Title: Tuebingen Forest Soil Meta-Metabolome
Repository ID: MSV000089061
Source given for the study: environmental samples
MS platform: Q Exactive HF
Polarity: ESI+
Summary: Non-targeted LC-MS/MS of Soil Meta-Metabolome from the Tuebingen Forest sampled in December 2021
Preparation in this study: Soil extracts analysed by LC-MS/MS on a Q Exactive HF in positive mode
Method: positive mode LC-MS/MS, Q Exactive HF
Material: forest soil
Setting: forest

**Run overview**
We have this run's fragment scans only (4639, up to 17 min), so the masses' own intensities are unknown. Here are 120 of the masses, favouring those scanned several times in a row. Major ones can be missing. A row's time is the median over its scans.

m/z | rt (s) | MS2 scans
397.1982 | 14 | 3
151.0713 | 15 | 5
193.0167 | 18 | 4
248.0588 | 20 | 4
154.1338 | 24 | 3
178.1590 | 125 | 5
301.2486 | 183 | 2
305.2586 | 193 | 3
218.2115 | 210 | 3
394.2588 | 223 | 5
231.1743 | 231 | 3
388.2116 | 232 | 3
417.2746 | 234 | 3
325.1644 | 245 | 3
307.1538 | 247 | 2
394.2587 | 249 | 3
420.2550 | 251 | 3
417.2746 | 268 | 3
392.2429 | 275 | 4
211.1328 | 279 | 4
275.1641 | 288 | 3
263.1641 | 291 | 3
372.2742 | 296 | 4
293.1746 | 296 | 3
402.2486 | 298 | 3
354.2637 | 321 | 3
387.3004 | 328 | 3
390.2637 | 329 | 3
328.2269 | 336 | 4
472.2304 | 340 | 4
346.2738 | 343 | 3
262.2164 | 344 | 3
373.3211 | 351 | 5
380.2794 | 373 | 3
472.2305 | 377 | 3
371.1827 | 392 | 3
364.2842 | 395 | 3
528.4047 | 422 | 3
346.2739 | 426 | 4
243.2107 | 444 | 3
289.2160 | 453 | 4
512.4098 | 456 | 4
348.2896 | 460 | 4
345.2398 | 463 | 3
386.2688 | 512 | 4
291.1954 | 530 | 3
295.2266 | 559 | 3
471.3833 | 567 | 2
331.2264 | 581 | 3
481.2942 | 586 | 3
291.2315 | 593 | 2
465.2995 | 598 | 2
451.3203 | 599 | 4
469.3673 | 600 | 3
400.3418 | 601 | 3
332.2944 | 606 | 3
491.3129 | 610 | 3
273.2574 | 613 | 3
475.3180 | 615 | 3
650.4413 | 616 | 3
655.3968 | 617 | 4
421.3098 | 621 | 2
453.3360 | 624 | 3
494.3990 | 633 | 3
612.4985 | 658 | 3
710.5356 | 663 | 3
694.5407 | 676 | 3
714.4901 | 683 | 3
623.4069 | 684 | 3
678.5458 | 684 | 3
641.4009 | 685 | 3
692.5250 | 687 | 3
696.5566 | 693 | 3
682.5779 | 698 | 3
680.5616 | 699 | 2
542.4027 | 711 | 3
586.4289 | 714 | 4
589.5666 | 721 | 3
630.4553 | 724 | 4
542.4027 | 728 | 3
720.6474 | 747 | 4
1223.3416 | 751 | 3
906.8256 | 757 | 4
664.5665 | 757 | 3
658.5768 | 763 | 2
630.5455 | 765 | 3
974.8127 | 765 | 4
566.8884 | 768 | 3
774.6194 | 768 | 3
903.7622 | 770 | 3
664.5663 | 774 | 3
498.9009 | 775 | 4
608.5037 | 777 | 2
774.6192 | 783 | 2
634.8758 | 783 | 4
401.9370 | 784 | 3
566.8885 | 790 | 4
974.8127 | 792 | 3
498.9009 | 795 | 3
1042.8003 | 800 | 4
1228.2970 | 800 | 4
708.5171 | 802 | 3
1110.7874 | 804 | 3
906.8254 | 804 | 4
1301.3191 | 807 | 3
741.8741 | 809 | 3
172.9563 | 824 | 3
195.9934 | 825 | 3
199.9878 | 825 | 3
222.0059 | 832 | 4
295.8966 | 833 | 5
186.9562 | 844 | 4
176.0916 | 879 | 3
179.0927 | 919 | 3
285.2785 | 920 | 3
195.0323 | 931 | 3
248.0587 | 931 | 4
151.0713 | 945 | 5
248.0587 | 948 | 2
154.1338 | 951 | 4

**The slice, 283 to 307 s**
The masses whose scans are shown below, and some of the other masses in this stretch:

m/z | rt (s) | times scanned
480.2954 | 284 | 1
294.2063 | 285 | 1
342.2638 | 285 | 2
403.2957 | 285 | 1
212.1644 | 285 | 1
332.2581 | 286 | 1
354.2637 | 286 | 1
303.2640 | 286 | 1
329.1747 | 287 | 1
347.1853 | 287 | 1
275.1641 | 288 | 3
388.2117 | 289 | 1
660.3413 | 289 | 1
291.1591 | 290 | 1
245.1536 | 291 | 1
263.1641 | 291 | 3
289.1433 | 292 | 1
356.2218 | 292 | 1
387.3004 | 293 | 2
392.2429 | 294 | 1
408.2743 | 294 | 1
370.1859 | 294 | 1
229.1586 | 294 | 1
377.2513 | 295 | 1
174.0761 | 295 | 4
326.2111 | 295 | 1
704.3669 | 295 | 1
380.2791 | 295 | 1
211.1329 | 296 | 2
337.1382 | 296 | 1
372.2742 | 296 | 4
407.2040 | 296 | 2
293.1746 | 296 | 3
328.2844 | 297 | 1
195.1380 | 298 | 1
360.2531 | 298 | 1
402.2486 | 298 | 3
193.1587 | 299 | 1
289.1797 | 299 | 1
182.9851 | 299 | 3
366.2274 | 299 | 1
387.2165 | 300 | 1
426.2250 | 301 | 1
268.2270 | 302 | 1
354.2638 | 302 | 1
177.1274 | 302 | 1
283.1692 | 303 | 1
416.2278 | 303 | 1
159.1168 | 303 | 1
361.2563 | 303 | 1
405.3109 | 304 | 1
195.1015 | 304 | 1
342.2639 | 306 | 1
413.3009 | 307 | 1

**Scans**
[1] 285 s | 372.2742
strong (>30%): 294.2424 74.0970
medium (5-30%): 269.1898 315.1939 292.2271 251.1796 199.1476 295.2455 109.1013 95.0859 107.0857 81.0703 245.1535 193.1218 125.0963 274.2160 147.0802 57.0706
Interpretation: Composition C20H38NO5+; not identified further. Confidence 0.95.
Annotated peaks: m/z 57.0706 C4H9+; m/z 81.0703 C6H9+; m/z 95.0859 C7H11+; m/z 107.0857 C8H11+; m/z 109.1013 C8H13+; m/z 125.0963 C8H13O+; m/z 147.0802 C10H11O+; m/z 193.1218 C12H17O2+; m/z 199.1476 C15H19+; m/z 269.1898 C19H25O+; m/z 274.2160 C18H28NO+; m/z 292.2271 C18H30NO2+; m/z 294.2424 C18H32NO2+

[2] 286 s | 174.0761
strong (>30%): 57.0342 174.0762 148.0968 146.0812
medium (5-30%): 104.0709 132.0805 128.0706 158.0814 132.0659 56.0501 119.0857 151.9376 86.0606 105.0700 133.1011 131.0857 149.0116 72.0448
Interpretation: Composition C7H12NO4+; not identified further. Confidence 0.98.
Annotated peaks: m/z 56.0501 C3H6N+; m/z 57.0342 C3H5O+; m/z 72.0448 C3H6NO+; m/z 86.0606 C4H8NO+; m/z 104.0709 C4H10NO2+; m/z 128.0706 C6H10NO2+; m/z 132.0659 C5H10NO3+; m/z 146.0812 C6H12NO3+; m/z 174.0762 precursor

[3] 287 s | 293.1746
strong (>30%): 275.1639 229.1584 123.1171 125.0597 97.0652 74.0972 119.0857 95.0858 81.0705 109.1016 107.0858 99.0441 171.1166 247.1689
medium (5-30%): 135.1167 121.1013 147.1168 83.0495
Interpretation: Ion C17H25O4+, likely [M+H]+ of C17H24O4; structure open. Confidence 0.91.
Annotated peaks: m/z 81.0705 C6H9+; m/z 83.0495 C5H7O+; m/z 95.0858 C7H11+; m/z 97.0652 C6H9O+; m/z 99.0441 C5H7O2+; m/z 107.0858 C8H11+; m/z 109.1016 C8H13+; m/z 119.0857 C9H11+; m/z 125.0597 C7H9O2+; m/z 171.1166 C13H15+; m/z 229.1584 C16H21O+; m/z 247.1689 C16H23O2+; m/z 275.1639 C17H23O3+

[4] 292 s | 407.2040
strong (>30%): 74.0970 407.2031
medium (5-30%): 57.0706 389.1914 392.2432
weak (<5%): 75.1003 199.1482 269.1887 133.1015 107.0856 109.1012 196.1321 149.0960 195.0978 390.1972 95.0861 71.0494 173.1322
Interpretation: Ion C20H32NaO7+, likely [M+Na]+ of C20H32O7; structure open. Much of the strong signal is not assigned to this ion.

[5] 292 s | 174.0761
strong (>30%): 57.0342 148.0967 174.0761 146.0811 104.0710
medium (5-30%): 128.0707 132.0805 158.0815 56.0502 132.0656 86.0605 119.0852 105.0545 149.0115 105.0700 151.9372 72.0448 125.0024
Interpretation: Composition C7H12NO4+; not identified further. Confidence 0.98.
Annotated peaks: m/z 56.0502 C3H6N+; m/z 57.0342 C3H5O+; m/z 72.0448 C3H6NO+; m/z 86.0605 C4H8NO+; m/z 104.0710 C4H10NO2+; m/z 105.0545 C4H9O3+; m/z 128.0707 C6H10NO2+; m/z 132.0656 C5H10NO3+; m/z 146.0811 C6H12NO3+; m/z 174.0761 precursor

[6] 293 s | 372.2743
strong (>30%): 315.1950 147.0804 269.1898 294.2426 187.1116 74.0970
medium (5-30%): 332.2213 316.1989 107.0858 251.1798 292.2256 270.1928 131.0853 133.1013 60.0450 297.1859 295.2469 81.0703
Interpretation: Composition C20H38NO5+; not identified further. Confidence 0.95.
Annotated peaks: m/z 81.0703 C6H9+; m/z 107.0858 C8H11+; m/z 147.0804 C10H11O+; m/z 187.1116 C13H15O+; m/z 269.1898 C19H25O+; m/z 294.2426 C18H32NO2+

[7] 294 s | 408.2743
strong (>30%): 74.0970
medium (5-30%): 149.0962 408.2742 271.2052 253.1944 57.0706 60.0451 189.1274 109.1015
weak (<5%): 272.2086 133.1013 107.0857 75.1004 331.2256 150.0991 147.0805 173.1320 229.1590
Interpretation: Composition C23H38NO5+; not identified further. Confidence 0.99.
Annotated peaks: m/z 57.0706 C4H9+; m/z 107.0857 C8H11+; m/z 109.1015 C8H13+; m/z 149.0962 C10H13O+; m/z 189.1274 C13H17O+; m/z 271.2052 C19H27O+; m/z 408.2742 precursor

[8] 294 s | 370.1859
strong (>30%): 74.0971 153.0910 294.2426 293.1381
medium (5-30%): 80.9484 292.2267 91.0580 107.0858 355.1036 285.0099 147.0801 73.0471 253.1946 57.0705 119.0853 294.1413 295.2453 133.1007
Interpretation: Ion formula probably C18H28NO7+. Confidence 0.82.
Annotated peaks: m/z 57.0705 C4H9+; m/z 74.0971 C4H12N+; m/z 107.0858 C8H11+; m/z 119.0853 C9H11+; m/z 147.0801 C10H11O+; m/z 153.0910 C9H13O2+; m/z 293.1381 C16H21O5+

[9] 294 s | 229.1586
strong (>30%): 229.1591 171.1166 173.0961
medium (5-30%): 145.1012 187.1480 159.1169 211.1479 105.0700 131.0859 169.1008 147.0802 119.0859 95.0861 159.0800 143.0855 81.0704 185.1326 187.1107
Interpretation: Composition C16H21O+; not identified further. Confidence 1.00.
Annotated peaks: m/z 81.0704 C6H9+; m/z 95.0861 C7H11+; m/z 105.0700 C8H9+; m/z 119.0859 C9H11+; m/z 143.0855 C11H11+; m/z 147.0802 C10H11O+; m/z 159.0800 C11H11O+; m/z 169.1008 C13H13+; m/z 171.1166 C13H15+; m/z 173.0961 C12H13O+; m/z 185.1326 C14H17+; m/z 187.1480 C14H19+; m/z 211.1479 C16H19+; m/z 229.1591 precursor

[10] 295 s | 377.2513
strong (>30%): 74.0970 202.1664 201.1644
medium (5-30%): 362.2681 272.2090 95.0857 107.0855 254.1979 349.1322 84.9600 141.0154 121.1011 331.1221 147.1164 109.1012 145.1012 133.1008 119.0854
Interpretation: Ion formula probably C22H34NO4+. The selected precursor is its M+1 isotope peak. Confidence 0.89.

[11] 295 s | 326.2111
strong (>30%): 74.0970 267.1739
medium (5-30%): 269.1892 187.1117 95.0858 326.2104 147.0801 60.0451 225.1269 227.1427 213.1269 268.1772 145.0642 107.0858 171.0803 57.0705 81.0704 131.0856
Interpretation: Ion formula probably C21H28NO2+. Confidence 0.65.
Annotated peaks: m/z 57.0705 C4H9+; m/z 60.0451 C2H6NO+; m/z 74.0970 C4H12N+; m/z 81.0704 C6H9+; m/z 95.0858 C7H11+; m/z 107.0858 C8H11+; m/z 145.0642 C10H9O+; m/z 147.0801 C10H11O+; m/z 171.0803 C12H11O+; m/z 187.1117 C13H15O+; m/z 213.1269 C15H17O+; m/z 225.1269 C16H17O+; m/z 227.1427 C16H19O+; m/z 267.1739 C19H23O+; m/z 326.2104 precursor

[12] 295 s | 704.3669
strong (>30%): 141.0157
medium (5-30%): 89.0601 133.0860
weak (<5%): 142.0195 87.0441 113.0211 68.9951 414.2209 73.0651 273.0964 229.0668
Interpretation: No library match. Formula: undetermined. Small ions: 89.0601 C4H9O2+.

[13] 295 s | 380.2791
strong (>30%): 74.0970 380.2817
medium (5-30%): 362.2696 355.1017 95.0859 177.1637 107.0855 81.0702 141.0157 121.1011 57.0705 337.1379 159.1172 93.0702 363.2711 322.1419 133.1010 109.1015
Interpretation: Composition C22H38NO4+; not identified further. Confidence 1.00.
Annotated peaks: m/z 57.0705 C4H9+; m/z 74.0970 C4H12N+; m/z 81.0702 C6H9+; m/z 93.0702 C7H9+; m/z 95.0859 C7H11+; m/z 107.0855 C8H11+; m/z 109.1015 C8H13+; m/z 177.1637 C13H21+; m/z 362.2696 C22H36NO3+; m/z 380.2817 precursor

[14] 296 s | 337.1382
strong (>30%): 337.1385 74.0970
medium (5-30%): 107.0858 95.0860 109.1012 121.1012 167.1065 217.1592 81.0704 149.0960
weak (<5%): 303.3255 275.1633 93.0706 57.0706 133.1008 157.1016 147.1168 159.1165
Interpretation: Elutes with scan 3, and the two masses fit one molecule, C17H24O4, as [M+H]+ there and [M+2Na-H]+ here. Going by this scan only: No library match. Formula: undetermined. Small ions: 157.1016 C12H13+, 149.0960 C10H13O+, 109.1012 C8H13+, 107.0858 C8H11+, 95.0860 C7H11+, 81.0704 C6H9+.

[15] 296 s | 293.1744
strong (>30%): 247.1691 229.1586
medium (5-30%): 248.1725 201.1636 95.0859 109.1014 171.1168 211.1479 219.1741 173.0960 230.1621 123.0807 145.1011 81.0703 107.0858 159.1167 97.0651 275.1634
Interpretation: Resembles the [M+H]+ spectrum of a known compound (CC(C(=O)O)=C1CCC2(C)CCC(O)C(C)C2C1=O, m/z 267.1591); the precursor differs by +C2H2. 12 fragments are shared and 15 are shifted. Formula C17H24O4, [M+H]+. Treat the relationship as a lead only.
Annotated peaks: m/z 81.0703 C6H9+; m/z 95.0859 C7H11+; m/z 97.0651 C6H9O+; m/z 107.0858 C8H11+; m/z 109.1014 C8H13+; m/z 123.0807 C8H11O+; m/z 171.1168 C13H15+; m/z 173.0960 C12H13O+; m/z 201.1636 C15H21+; m/z 211.1479 C16H19+; m/z 219.1741 C15H23O+; m/z 229.1586 C16H21O+; m/z 247.1691 C16H23O2+

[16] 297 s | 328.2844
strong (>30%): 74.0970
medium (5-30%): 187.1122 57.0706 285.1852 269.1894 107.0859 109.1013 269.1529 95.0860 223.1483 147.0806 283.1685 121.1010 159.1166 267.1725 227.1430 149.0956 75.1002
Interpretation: Ion formula probably C19H38NO3+. Confidence 0.84.
Annotated peaks: m/z 57.0706 C4H9+; m/z 74.0970 C4H12N+; m/z 95.0860 C7H11+; m/z 107.0859 C8H11+; m/z 109.1013 C8H13+; m/z 147.0806 C10H11O+; m/z 149.0956 C10H13O+

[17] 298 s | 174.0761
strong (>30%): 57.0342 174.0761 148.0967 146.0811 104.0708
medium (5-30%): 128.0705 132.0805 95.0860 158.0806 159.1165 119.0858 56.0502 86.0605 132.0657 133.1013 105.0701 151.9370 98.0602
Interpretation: Composition C7H12NO4+; not identified further. Confidence 0.98.
Annotated peaks: m/z 56.0502 C3H6N+; m/z 57.0342 C3H5O+; m/z 86.0605 C4H8NO+; m/z 98.0602 C5H8NO+; m/z 104.0708 C4H10NO2+; m/z 128.0705 C6H10NO2+; m/z 132.0657 C5H10NO3+; m/z 146.0811 C6H12NO3+; m/z 174.0761 precursor

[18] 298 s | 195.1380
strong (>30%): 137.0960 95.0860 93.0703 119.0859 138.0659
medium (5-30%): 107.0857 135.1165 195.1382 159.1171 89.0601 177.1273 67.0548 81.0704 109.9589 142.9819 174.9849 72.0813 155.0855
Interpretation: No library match. Formula: undetermined. Losses from the precursor: H2O to 177.1273. Small ions: 137.0960 C9H13O+, 119.0859 C9H11+, 107.0857 C8H11+, 95.0860 C7H11+, 93.0703 C7H9+, 89.0601 C4H9O2+, 81.0704 C6H9+, 72.0813 C4H10N+.

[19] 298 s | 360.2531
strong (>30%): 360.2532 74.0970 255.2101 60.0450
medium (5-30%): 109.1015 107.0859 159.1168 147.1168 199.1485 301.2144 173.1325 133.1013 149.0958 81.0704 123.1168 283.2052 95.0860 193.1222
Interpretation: Ion C22H34NO3+, likely [M+H]+ of C22H33NO3; structure open. Confidence 0.84. Likely class: Prenol lipids.
Annotated peaks: m/z 60.0450 C2H6NO+; m/z 74.0970 C4H12N+; m/z 81.0704 C6H9+; m/z 95.0860 C7H11+; m/z 107.0859 C8H11+; m/z 109.1015 C8H13+; m/z 149.0958 C10H13O+; m/z 193.1222 C12H17O2+; m/z 199.1485 C15H19+; m/z 283.2052 C20H27O+; m/z 360.2532 precursor

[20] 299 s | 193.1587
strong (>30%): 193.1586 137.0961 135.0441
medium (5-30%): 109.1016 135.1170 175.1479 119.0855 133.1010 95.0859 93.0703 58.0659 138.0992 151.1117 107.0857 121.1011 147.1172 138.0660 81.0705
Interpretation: Ion C13H21O+, likely [M+H]+ of C13H20O; structure open. Confidence 0.79.
Annotated peaks: m/z 81.0705 C6H9+; m/z 93.0703 C7H9+; m/z 95.0859 C7H11+; m/z 107.0857 C8H11+; m/z 109.1016 C8H13+; m/z 119.0855 C9H11+; m/z 137.0961 C9H13O+; m/z 151.1117 C10H15O+; m/z 175.1479 C13H19+; m/z 193.1586 precursor

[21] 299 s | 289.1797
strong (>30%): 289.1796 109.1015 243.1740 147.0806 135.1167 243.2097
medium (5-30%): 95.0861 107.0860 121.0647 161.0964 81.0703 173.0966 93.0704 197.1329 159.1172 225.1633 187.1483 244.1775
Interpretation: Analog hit: 7-ethenyl-1,4a,7-trimethyl-6-oxo-2,3,4,8,8a,9,10,10a-octahydrophenanthrene-1-carboxylic acid | C=CC1(C)CC2CCC3C(C)(C(=O)O)CCCC3(C)C2=CC1=O | [M+H]+ | delta -28.0313 | -C2H4. 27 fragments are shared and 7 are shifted. Likely C18H24O3, observed as [M+H]+. The link is tentative.
Annotated peaks: m/z 81.0703 C6H9+; m/z 93.0704 C7H9+; m/z 95.0861 C7H11+; m/z 107.0860 C8H11+; m/z 109.1015 C8H13+; m/z 121.0647 C8H9O+; m/z 147.0806 C10H11O+; m/z 161.0964 C11H13O+; m/z 187.1483 C14H19+; m/z 197.1329 C15H17+; m/z 225.1633 C17H21+; m/z 243.1740 C17H23O+; m/z 289.1796 precursor

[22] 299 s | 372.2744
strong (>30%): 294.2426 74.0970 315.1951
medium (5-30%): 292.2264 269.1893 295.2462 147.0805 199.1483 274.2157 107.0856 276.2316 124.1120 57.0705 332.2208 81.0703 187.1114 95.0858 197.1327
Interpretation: Composition C20H38NO5+; not identified further. Confidence 0.95.
Annotated peaks: m/z 57.0705 C4H9+; m/z 81.0703 C6H9+; m/z 95.0858 C7H11+; m/z 107.0856 C8H11+; m/z 147.0805 C10H11O+; m/z 187.1114 C13H15O+; m/z 197.1327 C15H17+; m/z 199.1483 C15H19+; m/z 294.2426 C18H32NO2+

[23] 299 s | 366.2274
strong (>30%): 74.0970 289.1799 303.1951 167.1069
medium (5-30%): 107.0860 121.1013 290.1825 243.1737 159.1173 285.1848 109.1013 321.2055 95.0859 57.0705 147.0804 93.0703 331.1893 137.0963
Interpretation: Composition C20H32NO5+; not identified further. Confidence 0.99.
Annotated peaks: m/z 57.0705 C4H9+; m/z 93.0703 C7H9+; m/z 95.0859 C7H11+; m/z 107.0860 C8H11+; m/z 109.1013 C8H13+; m/z 137.0963 C9H13O+; m/z 147.0804 C10H11O+; m/z 167.1069 C10H15O2+; m/z 285.1848 C19H25O2+; m/z 289.1799 C18H25O3+; m/z 303.1951 C19H27O3+

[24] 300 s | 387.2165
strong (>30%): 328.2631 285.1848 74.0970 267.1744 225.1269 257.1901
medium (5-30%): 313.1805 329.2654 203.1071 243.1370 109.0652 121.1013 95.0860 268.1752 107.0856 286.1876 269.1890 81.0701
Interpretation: Composition C23H31O5+; not identified further. Confidence 1.00.
Chance of each structure for C23H30O5 [M+H]+: 0.10 COC(=O)C1(C)CCCC2(C)c3cc(OC(C)=O)c(C(C)C)cc3C(=O)CC12; 0.90 something else
Annotated peaks: m/z 81.0701 C6H9+; m/z 95.0860 C7H11+; m/z 107.0856 C8H11+; m/z 109.0652 C7H9O+; m/z 203.1071 C13H15O2+; m/z 225.1269 C16H17O+; m/z 257.1901 C18H25O+; m/z 267.1744 C19H23O+; m/z 285.1848 C19H25O2+; m/z 313.1805 C20H25O3+

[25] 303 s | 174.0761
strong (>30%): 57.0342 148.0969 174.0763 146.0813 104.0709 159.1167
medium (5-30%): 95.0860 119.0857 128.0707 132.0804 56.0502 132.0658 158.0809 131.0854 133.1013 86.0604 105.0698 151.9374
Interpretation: Composition C7H12NO4+; not identified further. Confidence 0.98.
Annotated peaks: m/z 56.0502 C3H6N+; m/z 57.0342 C3H5O+; m/z 86.0604 C4H8NO+; m/z 104.0709 C4H10NO2+; m/z 128.0707 C6H10NO2+; m/z 132.0658 C5H10NO3+; m/z 146.0813 C6H12NO3+; m/z 174.0763 precursor

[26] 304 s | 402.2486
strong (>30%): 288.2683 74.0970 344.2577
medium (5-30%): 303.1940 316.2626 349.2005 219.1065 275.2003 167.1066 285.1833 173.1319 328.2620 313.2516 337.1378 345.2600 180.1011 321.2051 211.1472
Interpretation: This mass peaks at the same time as that of scan 4, and together they fit one molecule, C20H32O7, as [M+Na]+ there and [M+NH4]+ here. So this ion is probably C20H36NO7+.

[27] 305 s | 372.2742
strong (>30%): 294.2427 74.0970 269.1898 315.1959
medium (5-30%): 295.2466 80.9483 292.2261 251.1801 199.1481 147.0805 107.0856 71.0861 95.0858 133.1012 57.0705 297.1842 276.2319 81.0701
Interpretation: Composition C20H38NO5+; not identified further. Confidence 0.95.
Annotated peaks: m/z 57.0705 C4H9+; m/z 71.0861 C5H11+; m/z 81.0701 C6H9+; m/z 95.0858 C7H11+; m/z 107.0856 C8H11+; m/z 147.0805 C10H11O+; m/z 199.1481 C15H19+; m/z 269.1898 C19H25O+; m/z 276.2319 C18H30NO+; m/z 294.2427 C18H32NO2+

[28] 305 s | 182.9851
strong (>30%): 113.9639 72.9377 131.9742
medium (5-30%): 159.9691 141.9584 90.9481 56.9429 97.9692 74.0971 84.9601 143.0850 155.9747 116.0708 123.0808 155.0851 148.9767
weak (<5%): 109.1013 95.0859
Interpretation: Reads as inorganic or metal-containing ion. Confidence 0.80.

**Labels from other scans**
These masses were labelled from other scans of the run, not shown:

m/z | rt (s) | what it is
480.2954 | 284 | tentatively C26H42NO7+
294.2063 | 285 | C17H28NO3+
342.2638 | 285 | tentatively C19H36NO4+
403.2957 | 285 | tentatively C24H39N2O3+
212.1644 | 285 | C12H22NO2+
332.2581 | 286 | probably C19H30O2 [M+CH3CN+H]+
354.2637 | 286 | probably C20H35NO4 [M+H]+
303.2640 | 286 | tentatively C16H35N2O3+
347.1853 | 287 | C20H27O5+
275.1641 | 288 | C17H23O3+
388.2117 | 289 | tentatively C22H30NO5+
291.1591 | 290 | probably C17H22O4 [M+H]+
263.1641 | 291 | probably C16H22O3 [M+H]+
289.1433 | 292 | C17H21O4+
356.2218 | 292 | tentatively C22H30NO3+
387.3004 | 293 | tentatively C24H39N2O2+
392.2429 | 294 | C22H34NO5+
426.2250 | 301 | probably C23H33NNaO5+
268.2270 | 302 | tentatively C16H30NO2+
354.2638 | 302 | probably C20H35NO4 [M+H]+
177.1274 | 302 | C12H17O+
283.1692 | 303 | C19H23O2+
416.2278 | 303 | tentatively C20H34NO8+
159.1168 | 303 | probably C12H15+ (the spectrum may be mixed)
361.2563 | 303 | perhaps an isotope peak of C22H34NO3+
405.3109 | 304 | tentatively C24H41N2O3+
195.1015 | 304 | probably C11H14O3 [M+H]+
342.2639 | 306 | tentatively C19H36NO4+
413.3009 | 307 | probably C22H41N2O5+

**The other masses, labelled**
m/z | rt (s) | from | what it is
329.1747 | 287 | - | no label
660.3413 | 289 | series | likely a PEG-type polymer or detergent, one of a series 44.026 Da apart in neutral mass
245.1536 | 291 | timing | probably [M+H-H2O]+ of the molecule that gives 263.1641 (C16H22O3)
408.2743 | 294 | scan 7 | C23H38NO5+
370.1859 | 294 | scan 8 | tentatively C18H28NO7+
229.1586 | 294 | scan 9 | C16H21O+
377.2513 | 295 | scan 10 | perhaps an isotope peak of C22H34NO4+
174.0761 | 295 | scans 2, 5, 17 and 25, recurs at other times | C7H12NO4+ (perhaps background, or a peak's tail)
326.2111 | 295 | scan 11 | tentatively C21H28NO2+
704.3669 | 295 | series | likely a PEG-type polymer or detergent, one of a series 44.026 Da apart in neutral mass
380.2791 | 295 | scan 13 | C22H38NO4+
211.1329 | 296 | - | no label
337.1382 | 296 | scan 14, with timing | probably [M+2Na-H]+ of the molecule that gives 293.1746 (C17H24O4)
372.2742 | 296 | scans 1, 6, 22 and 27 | C20H38NO5+
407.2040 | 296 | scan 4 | probably C20H32O7 [M+Na]+ (the spectrum may be mixed)
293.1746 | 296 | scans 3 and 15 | probably C17H24O4 [M+H]+
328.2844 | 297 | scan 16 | tentatively C19H38NO3+
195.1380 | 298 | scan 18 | no label
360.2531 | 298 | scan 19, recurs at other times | probably C22H33NO3 [M+H]+ (perhaps background, or a peak's tail)
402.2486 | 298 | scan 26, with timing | probably [M+NH4]+ of the molecule that gives 407.2040 (C20H32O7)
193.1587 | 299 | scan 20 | probably C13H20O [M+H]+
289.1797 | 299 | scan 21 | probably C18H24O3 [M+H]+
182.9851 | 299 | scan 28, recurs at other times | probably an inorganic or metal-containing ion (perhaps background, or a peak's tail)
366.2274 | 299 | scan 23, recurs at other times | C20H32NO5+ (perhaps background, or a peak's tail)
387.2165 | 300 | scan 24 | C23H31O5+

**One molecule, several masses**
- At 291 s, 2 masses probably come from one molecule, C16H22O3: 263.1641 [M+H]+ and 245.1536 [M+H-H2O]+.
- At 296 s, 2 masses probably come from one molecule, C20H32O7: 407.2040 [M+Na]+ and 402.2486 [M+NH4]+.
- At 296 s, 2 masses probably come from one molecule, C17H24O4: 293.1746 [M+H]+ and 337.1382 [M+2Na-H]+.